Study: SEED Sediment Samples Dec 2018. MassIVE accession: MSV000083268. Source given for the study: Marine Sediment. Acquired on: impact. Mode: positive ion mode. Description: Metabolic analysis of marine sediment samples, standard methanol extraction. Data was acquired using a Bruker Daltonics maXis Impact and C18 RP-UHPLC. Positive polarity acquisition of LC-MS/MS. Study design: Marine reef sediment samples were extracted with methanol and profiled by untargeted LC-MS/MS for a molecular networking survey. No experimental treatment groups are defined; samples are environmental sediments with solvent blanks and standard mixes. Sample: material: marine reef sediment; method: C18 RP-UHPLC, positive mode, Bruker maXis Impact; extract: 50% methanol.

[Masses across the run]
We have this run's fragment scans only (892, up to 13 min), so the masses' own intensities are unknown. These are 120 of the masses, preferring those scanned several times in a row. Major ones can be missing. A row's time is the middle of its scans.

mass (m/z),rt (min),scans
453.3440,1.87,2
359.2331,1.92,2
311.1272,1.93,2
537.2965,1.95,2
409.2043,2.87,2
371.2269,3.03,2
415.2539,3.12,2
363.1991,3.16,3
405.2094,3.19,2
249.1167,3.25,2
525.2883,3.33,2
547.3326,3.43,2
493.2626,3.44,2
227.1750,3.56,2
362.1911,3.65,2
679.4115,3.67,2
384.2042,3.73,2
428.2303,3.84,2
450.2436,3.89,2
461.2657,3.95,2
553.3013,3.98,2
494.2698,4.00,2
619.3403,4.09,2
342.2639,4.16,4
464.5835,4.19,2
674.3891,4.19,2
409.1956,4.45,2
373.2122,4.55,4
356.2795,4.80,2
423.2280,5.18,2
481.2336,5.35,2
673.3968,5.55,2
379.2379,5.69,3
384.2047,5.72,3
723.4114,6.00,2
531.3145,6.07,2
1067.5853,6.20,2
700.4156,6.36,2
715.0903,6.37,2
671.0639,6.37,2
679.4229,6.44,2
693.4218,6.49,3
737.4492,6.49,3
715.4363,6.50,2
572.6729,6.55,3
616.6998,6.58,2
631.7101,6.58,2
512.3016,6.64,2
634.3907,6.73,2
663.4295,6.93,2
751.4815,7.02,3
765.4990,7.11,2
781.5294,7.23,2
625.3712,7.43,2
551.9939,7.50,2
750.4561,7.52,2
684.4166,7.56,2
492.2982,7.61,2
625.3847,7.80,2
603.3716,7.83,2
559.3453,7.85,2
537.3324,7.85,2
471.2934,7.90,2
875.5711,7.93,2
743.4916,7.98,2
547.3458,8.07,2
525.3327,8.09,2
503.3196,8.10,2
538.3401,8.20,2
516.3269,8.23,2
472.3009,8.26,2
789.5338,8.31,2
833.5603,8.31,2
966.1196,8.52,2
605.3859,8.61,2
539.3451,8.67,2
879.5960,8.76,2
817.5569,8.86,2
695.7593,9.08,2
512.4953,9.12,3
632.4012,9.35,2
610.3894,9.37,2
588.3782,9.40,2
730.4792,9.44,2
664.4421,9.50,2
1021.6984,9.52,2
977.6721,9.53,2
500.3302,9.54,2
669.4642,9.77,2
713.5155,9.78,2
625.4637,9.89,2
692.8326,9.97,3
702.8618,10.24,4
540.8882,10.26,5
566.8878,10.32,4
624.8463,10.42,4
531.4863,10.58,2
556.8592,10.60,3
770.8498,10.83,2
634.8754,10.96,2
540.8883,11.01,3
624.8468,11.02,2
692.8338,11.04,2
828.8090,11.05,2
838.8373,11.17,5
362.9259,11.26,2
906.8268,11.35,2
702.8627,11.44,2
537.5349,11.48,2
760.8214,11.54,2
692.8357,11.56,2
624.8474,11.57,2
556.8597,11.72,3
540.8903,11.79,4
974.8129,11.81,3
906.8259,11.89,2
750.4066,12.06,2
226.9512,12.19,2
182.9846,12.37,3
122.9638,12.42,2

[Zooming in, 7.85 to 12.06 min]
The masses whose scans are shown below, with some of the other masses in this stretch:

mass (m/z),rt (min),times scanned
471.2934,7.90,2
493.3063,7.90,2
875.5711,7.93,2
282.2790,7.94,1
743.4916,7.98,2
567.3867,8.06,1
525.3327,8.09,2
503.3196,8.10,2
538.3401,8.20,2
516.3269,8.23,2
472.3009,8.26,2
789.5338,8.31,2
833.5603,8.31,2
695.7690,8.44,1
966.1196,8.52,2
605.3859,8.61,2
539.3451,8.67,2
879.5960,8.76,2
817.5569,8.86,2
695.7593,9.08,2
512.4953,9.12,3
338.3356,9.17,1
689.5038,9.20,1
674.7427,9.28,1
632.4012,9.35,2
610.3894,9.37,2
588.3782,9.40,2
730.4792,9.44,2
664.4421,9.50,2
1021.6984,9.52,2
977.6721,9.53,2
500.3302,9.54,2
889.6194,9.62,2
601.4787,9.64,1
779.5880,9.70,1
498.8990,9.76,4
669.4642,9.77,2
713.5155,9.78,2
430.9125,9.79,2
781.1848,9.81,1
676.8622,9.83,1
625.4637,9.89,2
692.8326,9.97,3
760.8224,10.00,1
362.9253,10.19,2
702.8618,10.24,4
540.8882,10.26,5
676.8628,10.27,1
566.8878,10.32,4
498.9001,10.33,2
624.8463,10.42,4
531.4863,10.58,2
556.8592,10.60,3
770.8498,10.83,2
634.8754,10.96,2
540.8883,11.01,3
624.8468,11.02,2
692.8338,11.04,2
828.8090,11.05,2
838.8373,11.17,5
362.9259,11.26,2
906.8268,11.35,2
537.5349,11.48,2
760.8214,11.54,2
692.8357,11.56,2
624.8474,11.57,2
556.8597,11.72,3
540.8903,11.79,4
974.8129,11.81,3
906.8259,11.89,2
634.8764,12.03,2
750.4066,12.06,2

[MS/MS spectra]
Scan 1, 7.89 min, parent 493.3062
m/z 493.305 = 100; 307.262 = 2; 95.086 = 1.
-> Best ion formula, uncertain: C30H41N2O4+.
Fragment ions:
  493.305 C30H41N2O4+ precursor
  307.262 C20H35O2+
  95.086 C7H11+

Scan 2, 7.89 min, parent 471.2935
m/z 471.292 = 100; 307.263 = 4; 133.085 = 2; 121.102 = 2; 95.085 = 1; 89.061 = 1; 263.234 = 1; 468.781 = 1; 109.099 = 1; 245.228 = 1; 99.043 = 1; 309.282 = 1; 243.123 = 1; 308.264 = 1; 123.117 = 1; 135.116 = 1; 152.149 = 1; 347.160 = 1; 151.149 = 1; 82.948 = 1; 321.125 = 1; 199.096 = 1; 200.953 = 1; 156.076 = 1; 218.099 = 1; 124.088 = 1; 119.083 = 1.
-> Best ion formula, uncertain: C25H43O8+. This scan alone may not settle the call.

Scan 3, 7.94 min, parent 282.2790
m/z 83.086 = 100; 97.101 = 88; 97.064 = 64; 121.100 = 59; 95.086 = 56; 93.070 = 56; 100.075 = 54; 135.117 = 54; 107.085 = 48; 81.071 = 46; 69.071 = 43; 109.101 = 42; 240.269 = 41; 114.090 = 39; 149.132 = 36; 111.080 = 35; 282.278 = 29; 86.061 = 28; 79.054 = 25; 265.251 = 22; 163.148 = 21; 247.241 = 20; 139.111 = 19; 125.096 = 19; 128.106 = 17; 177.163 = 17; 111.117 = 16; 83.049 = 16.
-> Tentatively the lipid FA 18:1 amide (C18H35NO, [M+H]+).
Fragment ions:
  282.278 C18H36NO+ precursor
  247.241 C18H31+ (loss of H2O + NH3)
  240.269 C16H34N+ (loss of C2H2O)
  149.132 C11H17+
  139.111 C9H15O+
  135.117 C10H15+
  128.106 C7H14NO+
  125.096 C8H13O+
  121.100 C9H13+
  111.117 C8H15+
  111.080 C7H11O+
  109.101 C8H13+
  107.085 C8H11+
  100.075 C5H10NO+
  97.101 C7H13+
  97.064 C6H9O+
  95.086 C7H11+
  93.070 C7H9+
  86.061 C4H8NO+
  83.086 C6H11+
  83.049 C5H7O+
  81.071 C6H9+
  79.054 C6H7+
  69.071 C5H9+

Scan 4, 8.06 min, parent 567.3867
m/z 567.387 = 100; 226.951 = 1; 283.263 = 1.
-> Best ion formula, uncertain: C30H56NaO8+. This scan alone may not settle the call.

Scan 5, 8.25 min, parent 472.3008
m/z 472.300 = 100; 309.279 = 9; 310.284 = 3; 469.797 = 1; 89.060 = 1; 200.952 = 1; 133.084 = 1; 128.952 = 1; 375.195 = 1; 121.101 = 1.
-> By mass alone: 121.101 C9H13+, 89.060 C4H9O2+. Formula: undetermined. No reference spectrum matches.

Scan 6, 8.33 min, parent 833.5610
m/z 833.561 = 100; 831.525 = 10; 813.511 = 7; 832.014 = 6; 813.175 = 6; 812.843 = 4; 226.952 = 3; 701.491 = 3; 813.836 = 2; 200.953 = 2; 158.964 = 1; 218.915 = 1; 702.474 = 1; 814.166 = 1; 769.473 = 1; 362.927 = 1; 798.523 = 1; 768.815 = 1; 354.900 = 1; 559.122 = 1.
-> Best ion formula, uncertain: C42H82NaO14+. Another ion of the same compound would help confirm this.

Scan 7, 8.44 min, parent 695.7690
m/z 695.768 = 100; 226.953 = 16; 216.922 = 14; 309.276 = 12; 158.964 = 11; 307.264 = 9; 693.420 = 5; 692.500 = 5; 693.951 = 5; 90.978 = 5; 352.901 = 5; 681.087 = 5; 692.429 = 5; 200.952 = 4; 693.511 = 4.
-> Likely inorganic or metal-containing ion.

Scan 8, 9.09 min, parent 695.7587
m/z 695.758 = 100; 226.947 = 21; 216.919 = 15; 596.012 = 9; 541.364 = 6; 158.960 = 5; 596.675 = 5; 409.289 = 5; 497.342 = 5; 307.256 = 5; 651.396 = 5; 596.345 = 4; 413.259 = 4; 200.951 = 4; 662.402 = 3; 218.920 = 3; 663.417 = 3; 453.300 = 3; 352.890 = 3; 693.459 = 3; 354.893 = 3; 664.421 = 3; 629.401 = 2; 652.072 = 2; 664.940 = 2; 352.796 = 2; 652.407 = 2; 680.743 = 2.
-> Likely inorganic or metal-containing ion. This scan alone may not settle the call.

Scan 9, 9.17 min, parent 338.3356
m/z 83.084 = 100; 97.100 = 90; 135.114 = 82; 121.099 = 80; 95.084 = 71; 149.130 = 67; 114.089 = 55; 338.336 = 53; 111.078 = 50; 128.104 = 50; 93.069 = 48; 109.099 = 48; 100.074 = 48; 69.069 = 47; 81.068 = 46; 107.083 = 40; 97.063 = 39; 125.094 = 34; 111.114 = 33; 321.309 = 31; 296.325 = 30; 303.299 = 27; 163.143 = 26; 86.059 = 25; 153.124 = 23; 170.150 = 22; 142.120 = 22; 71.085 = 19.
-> Precursor loses NH3 to 321.309, C2H2O to 296.325. Formula: undetermined. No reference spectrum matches.

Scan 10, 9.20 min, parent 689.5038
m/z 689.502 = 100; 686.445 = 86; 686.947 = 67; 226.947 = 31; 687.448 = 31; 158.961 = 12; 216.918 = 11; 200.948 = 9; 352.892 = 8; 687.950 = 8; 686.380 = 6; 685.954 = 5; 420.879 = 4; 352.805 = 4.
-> Likely inorganic or metal-containing ion.

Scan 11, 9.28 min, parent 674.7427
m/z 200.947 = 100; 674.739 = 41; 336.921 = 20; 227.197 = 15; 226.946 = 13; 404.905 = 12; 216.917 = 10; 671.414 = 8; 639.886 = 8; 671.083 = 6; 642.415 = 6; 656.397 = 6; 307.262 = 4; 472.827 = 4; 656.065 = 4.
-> Likely inorganic or metal-containing ion.

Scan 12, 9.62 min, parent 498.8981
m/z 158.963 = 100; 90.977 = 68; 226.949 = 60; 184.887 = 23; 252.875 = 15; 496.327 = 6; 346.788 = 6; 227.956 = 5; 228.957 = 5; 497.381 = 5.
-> Likely salt cluster ion.

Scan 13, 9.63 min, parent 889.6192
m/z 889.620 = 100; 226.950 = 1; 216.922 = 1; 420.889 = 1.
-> Best ion formula, uncertain: C46H90NaO14+. This scan alone may not settle the call.

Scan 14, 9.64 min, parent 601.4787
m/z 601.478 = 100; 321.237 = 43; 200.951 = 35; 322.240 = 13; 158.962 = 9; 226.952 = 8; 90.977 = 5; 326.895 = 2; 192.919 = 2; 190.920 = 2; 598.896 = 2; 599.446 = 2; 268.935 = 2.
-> Best ion formula, uncertain: C36H66NaO5+. This scan alone may not settle the call.

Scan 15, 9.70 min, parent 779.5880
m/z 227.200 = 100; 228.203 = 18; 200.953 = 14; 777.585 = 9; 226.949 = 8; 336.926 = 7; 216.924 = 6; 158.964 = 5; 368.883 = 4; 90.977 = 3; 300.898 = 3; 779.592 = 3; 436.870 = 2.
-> Best ion formula, uncertain: C42H83O12+. Another ion of the same compound would help confirm this.
Fragment ions:
  779.592 C42H83O12+ precursor
  227.200 C14H27O2+

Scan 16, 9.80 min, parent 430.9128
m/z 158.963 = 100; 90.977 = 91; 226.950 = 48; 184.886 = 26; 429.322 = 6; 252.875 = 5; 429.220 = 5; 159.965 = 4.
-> Likely salt cluster ion.

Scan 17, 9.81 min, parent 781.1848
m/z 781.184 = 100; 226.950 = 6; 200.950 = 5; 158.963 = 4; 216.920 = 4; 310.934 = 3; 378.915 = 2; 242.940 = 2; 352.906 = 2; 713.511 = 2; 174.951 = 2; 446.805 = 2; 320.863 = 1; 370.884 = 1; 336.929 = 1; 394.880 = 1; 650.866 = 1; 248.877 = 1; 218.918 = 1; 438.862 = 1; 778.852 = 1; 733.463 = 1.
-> Likely siloxane background ion. This scan alone may not settle the call.

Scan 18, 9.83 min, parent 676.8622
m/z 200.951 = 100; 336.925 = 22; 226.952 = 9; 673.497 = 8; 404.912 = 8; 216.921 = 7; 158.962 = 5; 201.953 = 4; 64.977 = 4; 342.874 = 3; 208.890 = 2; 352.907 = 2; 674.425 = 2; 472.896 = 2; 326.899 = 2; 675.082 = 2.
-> Likely inorganic or metal-containing ion.

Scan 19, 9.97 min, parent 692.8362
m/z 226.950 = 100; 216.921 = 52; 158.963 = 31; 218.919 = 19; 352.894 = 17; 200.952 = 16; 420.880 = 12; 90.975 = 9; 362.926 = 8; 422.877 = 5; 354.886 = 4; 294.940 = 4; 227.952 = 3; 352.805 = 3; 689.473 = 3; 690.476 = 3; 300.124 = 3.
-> Likely inorganic or metal-containing ion.

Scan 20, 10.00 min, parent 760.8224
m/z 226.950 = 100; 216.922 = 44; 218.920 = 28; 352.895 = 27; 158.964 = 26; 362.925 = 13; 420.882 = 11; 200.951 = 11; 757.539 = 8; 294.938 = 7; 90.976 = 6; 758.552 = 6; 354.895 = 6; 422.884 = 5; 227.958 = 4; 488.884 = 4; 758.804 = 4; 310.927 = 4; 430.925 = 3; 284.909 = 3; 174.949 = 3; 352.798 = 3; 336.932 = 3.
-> Likely salt cluster ion: C10H10O20ClNa12+.

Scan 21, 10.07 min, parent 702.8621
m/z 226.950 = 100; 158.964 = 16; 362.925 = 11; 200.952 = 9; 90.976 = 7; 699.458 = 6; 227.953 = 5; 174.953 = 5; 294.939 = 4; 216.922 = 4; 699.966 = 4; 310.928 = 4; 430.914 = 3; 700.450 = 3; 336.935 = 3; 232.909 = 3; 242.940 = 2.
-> Likely salt cluster ion.

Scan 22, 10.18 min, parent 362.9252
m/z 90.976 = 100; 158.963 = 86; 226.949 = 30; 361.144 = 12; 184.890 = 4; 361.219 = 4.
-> Likely salt cluster ion.

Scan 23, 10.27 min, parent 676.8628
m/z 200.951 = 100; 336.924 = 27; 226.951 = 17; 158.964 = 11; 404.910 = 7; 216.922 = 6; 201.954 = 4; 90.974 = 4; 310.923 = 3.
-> Likely inorganic or metal-containing ion.

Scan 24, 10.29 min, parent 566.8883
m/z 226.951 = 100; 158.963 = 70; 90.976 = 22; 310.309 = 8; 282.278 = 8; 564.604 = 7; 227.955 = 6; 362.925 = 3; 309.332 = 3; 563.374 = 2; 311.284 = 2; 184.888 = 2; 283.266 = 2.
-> Likely salt cluster ion.

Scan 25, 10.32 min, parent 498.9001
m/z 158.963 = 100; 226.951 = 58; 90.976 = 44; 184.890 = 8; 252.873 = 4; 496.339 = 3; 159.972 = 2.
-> Likely salt cluster ion.

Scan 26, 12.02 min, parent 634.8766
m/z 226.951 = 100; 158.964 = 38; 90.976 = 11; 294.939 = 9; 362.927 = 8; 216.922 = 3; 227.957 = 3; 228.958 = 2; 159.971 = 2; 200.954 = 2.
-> Likely salt cluster ion.

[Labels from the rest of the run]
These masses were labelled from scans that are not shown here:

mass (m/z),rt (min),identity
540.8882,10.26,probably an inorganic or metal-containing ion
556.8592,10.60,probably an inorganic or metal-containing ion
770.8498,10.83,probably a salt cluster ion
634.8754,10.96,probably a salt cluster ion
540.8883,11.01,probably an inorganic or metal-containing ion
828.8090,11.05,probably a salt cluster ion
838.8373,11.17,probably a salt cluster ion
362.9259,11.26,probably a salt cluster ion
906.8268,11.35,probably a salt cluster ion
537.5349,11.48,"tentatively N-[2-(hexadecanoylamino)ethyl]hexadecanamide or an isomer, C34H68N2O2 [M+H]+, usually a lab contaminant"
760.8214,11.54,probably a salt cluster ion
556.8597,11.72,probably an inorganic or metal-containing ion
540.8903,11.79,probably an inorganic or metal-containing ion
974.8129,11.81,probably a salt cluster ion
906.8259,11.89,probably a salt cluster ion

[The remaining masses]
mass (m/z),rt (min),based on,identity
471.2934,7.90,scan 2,"tentatively C25H43O8+, in a PEG-type series, so probably a contaminant"
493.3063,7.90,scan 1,tentatively C30H41N2O4+
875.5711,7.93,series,"probably an ethoxylated polymer, in a series 44.026 Da apart in neutral mass"
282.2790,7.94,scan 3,"tentatively FA 18:1 amide, C18H35NO [M+H]+, usually a lab contaminant"
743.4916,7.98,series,"probably an ethoxylated polymer, in a series 44.026 Da apart in neutral mass"
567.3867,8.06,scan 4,tentatively C30H56NaO8+
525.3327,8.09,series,"probably an ethoxylated polymer, in a series 44.026 Da apart in neutral mass"
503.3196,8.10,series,"probably an ethoxylated polymer, in a series 44.026 Da apart in neutral mass"
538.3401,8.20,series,"probably an ethoxylated polymer, in a series 44.026 Da apart in neutral mass"
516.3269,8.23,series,"probably an ethoxylated polymer, in a series 44.026 Da apart in neutral mass"
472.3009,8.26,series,"probably an ethoxylated polymer, in a series 44.026 Da apart in neutral mass"
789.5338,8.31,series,"probably an ethoxylated polymer, in a series 44.026 Da apart in neutral mass"
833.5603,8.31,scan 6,"tentatively C42H82NaO14+, in a PEG-type series, so probably a contaminant"
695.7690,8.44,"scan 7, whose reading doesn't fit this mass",unlabelled
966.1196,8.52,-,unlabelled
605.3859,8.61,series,"probably an ethoxylated polymer, in a series 44.026 Da apart in neutral mass"
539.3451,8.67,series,"probably an ethoxylated polymer, in a series 44.026 Da apart in neutral mass"
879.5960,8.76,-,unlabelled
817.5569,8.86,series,"probably an ethoxylated polymer, in a series 44.026 Da apart in neutral mass"
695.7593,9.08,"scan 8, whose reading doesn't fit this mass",unlabelled
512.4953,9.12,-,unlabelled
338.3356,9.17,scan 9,unlabelled
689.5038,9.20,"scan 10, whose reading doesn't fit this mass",unlabelled
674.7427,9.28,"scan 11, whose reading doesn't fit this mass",unlabelled
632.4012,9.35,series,"probably an ethoxylated polymer, in a series 44.026 Da apart in neutral mass"
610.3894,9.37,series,"probably an ethoxylated polymer, in a series 44.026 Da apart in neutral mass"
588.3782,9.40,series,"probably an ethoxylated polymer, in a series 44.026 Da apart in neutral mass"
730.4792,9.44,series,"probably an ethoxylated polymer, in a series 44.026 Da apart in neutral mass"
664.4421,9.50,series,"probably an ethoxylated polymer, in a series 44.026 Da apart in neutral mass"
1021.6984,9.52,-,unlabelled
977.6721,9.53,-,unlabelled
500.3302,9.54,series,"probably an ethoxylated polymer, in a series 44.026 Da apart in neutral mass"
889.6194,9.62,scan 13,tentatively C46H90NaO14+
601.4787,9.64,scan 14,tentatively C36H66NaO5+
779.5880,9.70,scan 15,tentatively C42H83O12+
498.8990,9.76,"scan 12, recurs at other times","probably a salt cluster ion (perhaps background, or a peak's tail)"
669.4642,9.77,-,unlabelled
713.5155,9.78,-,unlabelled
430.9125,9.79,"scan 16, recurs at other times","probably a salt cluster ion (perhaps background, or a peak's tail)"
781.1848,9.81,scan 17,probably a siloxane background ion
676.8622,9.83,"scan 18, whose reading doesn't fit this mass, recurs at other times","unlabelled (perhaps background, or a peak's tail)"
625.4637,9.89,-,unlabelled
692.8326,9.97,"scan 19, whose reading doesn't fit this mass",unlabelled
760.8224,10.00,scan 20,probably a salt cluster ion
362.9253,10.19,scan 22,probably a salt cluster ion
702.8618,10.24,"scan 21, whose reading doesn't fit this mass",unlabelled
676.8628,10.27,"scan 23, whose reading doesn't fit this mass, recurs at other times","unlabelled (perhaps background, or a peak's tail)"
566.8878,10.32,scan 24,probably a salt cluster ion
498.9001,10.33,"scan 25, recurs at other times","probably a salt cluster ion (perhaps background, or a peak's tail)"
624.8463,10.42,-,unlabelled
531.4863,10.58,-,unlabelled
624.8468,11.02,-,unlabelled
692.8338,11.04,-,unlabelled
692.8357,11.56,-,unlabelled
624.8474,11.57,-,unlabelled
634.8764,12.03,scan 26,probably a salt cluster ion
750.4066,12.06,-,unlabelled